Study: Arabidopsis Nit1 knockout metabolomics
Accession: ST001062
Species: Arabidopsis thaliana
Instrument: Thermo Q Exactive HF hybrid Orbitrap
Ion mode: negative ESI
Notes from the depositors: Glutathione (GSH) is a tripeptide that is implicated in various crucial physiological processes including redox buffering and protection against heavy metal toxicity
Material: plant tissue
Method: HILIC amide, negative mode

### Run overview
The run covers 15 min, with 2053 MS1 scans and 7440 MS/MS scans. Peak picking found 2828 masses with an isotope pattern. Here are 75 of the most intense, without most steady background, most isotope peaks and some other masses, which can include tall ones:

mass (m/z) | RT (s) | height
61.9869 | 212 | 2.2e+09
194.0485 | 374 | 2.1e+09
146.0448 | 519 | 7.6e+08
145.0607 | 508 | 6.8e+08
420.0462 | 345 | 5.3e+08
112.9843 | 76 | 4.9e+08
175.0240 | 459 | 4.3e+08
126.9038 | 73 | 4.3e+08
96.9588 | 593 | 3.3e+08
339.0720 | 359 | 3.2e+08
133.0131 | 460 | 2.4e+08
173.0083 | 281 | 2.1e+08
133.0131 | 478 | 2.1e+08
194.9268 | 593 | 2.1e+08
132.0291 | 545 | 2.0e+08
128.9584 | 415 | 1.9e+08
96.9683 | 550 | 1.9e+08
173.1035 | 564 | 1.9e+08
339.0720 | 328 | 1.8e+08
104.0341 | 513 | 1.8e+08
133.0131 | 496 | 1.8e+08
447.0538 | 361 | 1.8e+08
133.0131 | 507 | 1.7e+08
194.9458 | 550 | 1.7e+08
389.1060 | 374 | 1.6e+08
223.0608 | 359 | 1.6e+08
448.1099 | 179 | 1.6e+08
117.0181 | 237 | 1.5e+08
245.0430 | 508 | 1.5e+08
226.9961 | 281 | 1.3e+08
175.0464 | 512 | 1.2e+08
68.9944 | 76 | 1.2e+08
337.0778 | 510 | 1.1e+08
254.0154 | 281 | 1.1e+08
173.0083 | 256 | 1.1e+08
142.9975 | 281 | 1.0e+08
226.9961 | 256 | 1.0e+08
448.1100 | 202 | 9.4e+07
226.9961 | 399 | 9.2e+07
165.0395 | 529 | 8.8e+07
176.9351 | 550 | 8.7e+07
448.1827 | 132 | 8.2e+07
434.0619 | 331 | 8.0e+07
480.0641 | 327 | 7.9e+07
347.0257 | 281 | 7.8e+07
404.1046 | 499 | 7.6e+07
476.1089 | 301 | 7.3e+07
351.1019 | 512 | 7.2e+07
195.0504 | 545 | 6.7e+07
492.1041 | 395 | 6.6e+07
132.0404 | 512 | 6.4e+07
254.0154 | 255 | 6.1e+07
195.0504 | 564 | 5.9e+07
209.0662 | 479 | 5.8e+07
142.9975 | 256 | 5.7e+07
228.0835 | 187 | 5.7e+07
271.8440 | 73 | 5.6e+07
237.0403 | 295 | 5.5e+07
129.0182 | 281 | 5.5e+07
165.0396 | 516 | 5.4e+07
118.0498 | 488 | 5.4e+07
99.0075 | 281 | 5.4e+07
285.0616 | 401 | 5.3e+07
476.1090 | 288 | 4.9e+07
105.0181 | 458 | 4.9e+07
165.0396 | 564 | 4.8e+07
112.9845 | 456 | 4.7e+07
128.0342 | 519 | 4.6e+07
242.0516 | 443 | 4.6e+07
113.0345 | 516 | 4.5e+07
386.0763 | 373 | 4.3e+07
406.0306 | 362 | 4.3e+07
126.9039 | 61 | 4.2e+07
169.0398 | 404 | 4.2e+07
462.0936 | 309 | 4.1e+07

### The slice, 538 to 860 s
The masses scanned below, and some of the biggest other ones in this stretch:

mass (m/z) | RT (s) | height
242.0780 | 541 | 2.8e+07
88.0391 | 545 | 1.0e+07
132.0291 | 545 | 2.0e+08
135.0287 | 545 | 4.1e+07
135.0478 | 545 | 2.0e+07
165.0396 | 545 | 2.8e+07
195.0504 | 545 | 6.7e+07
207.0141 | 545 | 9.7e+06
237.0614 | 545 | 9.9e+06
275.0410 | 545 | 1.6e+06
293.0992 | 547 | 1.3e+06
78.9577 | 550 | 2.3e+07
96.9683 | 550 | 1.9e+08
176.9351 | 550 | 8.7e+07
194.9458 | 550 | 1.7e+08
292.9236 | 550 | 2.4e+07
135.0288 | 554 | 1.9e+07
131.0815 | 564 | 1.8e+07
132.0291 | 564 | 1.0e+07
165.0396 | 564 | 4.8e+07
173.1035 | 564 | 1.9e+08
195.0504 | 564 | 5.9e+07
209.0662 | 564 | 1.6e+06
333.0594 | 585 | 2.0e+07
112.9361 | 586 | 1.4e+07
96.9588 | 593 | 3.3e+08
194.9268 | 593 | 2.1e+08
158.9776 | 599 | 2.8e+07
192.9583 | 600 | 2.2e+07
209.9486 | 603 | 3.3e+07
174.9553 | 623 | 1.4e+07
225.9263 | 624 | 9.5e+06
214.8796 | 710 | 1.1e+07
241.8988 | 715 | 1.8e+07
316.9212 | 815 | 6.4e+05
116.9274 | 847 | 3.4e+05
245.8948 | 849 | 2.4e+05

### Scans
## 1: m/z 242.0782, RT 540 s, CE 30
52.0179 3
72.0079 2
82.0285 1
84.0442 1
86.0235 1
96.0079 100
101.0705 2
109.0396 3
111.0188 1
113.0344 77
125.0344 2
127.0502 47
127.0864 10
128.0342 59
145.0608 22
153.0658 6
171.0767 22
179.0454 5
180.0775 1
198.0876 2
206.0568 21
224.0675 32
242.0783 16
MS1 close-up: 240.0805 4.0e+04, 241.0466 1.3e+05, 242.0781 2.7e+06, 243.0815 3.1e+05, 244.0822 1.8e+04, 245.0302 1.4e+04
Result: The ion is C9H12N3O5-. Estimated probability 1.00.
Annotated peaks: 242.0783 C9H12N3O5- (precursor); 179.0454 C8H7N2O3- (CH5NO2 lost); 171.0767 C7H11N2O3- (C2HNO2 lost); 153.0658 C7H9N2O2- (C2H3NO3 lost); 145.0608 C5H9N2O3- (C4H3NO2 lost); 128.0342 C5H6NO3-; 127.0864 C6H11N2O-; 127.0502 C5H7N2O2-; 113.0344 C4H5N2O2-; 96.0079 C4H2NO2-

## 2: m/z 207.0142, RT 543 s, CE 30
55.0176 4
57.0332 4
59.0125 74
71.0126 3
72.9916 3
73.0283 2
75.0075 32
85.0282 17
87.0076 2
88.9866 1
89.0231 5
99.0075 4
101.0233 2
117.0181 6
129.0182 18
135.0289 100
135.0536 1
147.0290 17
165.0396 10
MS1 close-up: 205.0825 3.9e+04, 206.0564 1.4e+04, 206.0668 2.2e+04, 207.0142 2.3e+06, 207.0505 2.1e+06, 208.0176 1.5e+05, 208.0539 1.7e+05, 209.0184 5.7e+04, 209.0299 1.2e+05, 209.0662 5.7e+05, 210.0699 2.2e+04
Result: Likely formula C6H8O8 ([M-H]-, ion C6H7O8-). Estimated probability 0.84.
Chance of each structure for C6H8O8 [M-H]-: 3,4-dihydroxy-2-oxalooxybutanoic acid, O=C(O)C(=O)OC(C(=O)O)C(O)CO 0.29; other 0.71
Annotated peaks: 135.0289 C4H7O5- (C2O3 lost); 129.0182 C5H5O4- (CH2O4 lost); 117.0181 C4H5O4- (C2H2O4 lost); 89.0231 C3H5O3-; 85.0282 C4H5O2-; 75.0075 C2H3O3-; 59.0125 C2H3O2-; 55.0176 C3H3O-

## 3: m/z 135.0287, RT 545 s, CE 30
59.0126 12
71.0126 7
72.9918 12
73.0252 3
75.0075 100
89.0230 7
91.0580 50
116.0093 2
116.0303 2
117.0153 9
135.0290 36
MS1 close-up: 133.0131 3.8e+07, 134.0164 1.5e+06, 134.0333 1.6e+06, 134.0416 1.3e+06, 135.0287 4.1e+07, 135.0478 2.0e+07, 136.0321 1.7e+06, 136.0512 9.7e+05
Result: The ion is C4H7O5-. Estimated probability 0.92. Class: Organooxygen compounds.
Annotated peaks: 135.0290 C4H7O5- (precursor); 89.0230 C3H5O3- (CH2O2 lost); 75.0075 C2H3O3- (C2H4O2 lost); 72.9918 C2HO3- (C2H6O2 lost); 71.0126 C3H3O2- (CH2O2 + H2O lost); 59.0126 C2H3O2- (C2H4O3 lost)

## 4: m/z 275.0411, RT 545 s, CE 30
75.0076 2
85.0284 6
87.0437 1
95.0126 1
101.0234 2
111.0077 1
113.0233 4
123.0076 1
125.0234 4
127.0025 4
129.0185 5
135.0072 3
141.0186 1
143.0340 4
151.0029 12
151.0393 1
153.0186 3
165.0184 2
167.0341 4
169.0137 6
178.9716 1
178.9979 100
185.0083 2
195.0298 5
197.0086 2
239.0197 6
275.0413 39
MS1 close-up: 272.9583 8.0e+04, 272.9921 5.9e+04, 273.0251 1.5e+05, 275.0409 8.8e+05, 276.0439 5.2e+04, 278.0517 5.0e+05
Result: Ion formula probably C10H11O9-. Estimated probability 0.66.
Annotated peaks: 275.0413 C10H11O9- (precursor); 169.0137 C7H5O5-; 143.0340 C6H7O4-; 129.0185 C5H5O4-; 127.0025 C5H3O4-; 125.0234 C6H5O3-; 85.0284 C4H5O2-

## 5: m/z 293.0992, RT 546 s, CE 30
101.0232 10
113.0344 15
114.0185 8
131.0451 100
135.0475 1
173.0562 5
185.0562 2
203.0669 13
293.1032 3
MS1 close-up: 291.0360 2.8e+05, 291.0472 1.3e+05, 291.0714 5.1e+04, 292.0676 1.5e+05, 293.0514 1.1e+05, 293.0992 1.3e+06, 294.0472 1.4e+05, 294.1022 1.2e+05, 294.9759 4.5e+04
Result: Likely formula C10H18N2O8 ([M-H]-, ion C10H17N2O8-). Estimated probability 0.98.
Chance of each structure for C10H18N2O8 [M-H]-: NC(=O)CC(N)C(=O)OCC1OC(O)C(O)C(O)C1O 0.08; NC(=O)CC(N)C(=O)OCC(=O)C(O)C(O)C(O)CO 0.06; other 0.86
Annotated peaks: 173.0562 C6H9N2O4-; 131.0451 C4H7N2O3-; 114.0185 C4H4NO3-; 113.0344 C4H5N2O2-; 101.0232 C4H5O3-

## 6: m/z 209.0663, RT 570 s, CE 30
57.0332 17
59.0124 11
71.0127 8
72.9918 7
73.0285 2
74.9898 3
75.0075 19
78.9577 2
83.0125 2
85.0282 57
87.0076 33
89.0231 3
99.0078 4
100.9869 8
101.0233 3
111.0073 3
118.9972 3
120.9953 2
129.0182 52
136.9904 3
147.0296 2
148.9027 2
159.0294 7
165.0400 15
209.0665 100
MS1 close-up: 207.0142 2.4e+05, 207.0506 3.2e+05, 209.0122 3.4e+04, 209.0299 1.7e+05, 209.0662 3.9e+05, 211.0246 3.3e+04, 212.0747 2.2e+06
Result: Small ions: 101.0233 C4H5O3-, 89.0231 C3H5O3-, 87.0076 C3H3O3-, 85.0282 C4H5O2-, 75.0075 C2H3O3-, 72.9918 C2HO3-, 71.0127 C3H3O2-, 59.0124 C2H3O2-, 57.0332 C3H5O-. No confident formula. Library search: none.

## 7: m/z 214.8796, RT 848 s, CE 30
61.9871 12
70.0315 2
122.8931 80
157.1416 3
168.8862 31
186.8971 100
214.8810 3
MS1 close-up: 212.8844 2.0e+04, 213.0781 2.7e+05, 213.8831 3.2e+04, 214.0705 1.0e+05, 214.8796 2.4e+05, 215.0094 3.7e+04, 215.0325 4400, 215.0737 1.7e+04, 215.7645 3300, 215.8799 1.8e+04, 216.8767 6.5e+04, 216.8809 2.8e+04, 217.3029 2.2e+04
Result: Likely inorganic or metal-containing ion. Estimated probability 0.80.

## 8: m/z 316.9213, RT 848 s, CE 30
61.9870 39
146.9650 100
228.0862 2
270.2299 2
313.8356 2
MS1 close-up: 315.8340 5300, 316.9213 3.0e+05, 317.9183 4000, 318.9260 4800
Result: Likely inorganic or metal-containing ion. Estimated probability 0.65.

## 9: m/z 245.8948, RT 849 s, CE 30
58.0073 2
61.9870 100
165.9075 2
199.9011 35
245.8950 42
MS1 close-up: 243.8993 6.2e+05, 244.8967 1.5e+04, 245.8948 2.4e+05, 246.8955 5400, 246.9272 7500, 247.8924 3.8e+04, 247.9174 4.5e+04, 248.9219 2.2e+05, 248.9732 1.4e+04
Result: Likely inorganic or metal-containing ion. Estimated probability 0.65.

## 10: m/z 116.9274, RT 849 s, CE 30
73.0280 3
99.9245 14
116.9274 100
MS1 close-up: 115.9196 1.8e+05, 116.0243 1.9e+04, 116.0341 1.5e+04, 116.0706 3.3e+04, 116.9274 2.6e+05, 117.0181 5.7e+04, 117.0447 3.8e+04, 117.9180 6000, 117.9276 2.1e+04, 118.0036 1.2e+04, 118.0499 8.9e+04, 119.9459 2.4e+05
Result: Likely inorganic or metal-containing ion. This scan alone may not settle the call. Estimated probability 0.77.

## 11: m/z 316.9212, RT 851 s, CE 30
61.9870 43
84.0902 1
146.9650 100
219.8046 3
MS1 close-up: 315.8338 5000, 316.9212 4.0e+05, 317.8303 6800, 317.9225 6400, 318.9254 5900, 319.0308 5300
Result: Likely inorganic or metal-containing ion. Estimated probability 0.65.

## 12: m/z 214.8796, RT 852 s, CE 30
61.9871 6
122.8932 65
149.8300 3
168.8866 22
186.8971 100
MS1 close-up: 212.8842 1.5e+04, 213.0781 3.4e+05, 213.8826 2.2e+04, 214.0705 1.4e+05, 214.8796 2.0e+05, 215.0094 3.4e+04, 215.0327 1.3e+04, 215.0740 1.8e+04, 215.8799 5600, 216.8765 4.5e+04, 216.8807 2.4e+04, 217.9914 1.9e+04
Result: Likely inorganic or metal-containing ion. Estimated probability 0.80.

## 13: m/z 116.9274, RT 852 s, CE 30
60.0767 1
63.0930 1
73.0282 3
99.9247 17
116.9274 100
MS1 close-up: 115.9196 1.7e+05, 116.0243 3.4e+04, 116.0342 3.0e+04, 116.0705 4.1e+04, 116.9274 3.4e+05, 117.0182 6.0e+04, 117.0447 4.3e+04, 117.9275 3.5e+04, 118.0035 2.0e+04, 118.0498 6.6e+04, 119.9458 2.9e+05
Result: Likely inorganic or metal-containing ion. This scan alone may not settle the call. Estimated probability 0.77.

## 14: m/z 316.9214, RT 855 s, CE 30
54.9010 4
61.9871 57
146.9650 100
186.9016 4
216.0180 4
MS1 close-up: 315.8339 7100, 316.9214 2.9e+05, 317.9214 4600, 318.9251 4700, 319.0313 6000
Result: Likely salt cluster ion: N4O12Na3-. Estimated probability 0.89.

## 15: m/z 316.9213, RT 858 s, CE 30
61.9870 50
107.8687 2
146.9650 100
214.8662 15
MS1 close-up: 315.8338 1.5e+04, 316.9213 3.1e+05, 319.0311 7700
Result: Likely salt cluster ion: N4O12Na3-. Estimated probability 0.89.

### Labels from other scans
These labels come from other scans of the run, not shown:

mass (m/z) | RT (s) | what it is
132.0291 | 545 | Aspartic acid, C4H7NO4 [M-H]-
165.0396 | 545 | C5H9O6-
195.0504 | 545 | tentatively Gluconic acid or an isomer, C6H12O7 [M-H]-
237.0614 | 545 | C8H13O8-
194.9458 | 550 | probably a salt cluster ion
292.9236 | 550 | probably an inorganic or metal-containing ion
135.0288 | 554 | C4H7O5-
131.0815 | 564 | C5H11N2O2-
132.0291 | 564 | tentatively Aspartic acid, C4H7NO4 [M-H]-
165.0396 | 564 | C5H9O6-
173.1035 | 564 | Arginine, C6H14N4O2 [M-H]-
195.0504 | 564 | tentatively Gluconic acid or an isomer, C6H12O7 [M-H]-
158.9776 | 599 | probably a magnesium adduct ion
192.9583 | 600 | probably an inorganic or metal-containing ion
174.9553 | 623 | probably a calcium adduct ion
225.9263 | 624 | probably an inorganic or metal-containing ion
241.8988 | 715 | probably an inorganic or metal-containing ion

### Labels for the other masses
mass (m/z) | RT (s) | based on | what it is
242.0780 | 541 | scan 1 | C9H12N3O5-
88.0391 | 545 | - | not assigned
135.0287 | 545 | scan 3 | C4H7O5-
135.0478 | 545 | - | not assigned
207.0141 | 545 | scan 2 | probably C6H8O8 [M-H]-
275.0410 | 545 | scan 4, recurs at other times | tentatively C10H11O9- (perhaps background, or a peak's tail)
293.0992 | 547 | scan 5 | probably C10H18N2O8 [M-H]-
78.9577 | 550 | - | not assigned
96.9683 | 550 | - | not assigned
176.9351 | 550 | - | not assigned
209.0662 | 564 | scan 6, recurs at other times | not assigned (perhaps background, or a peak's tail)
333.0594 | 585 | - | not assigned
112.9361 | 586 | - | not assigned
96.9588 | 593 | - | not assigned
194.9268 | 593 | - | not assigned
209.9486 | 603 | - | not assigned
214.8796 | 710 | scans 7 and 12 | probably an inorganic or metal-containing ion
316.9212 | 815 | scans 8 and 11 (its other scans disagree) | probably an inorganic or metal-containing ion
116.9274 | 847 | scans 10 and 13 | probably an inorganic or metal-containing ion
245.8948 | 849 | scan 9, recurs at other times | probably an inorganic or metal-containing ion (perhaps background, or a peak's tail)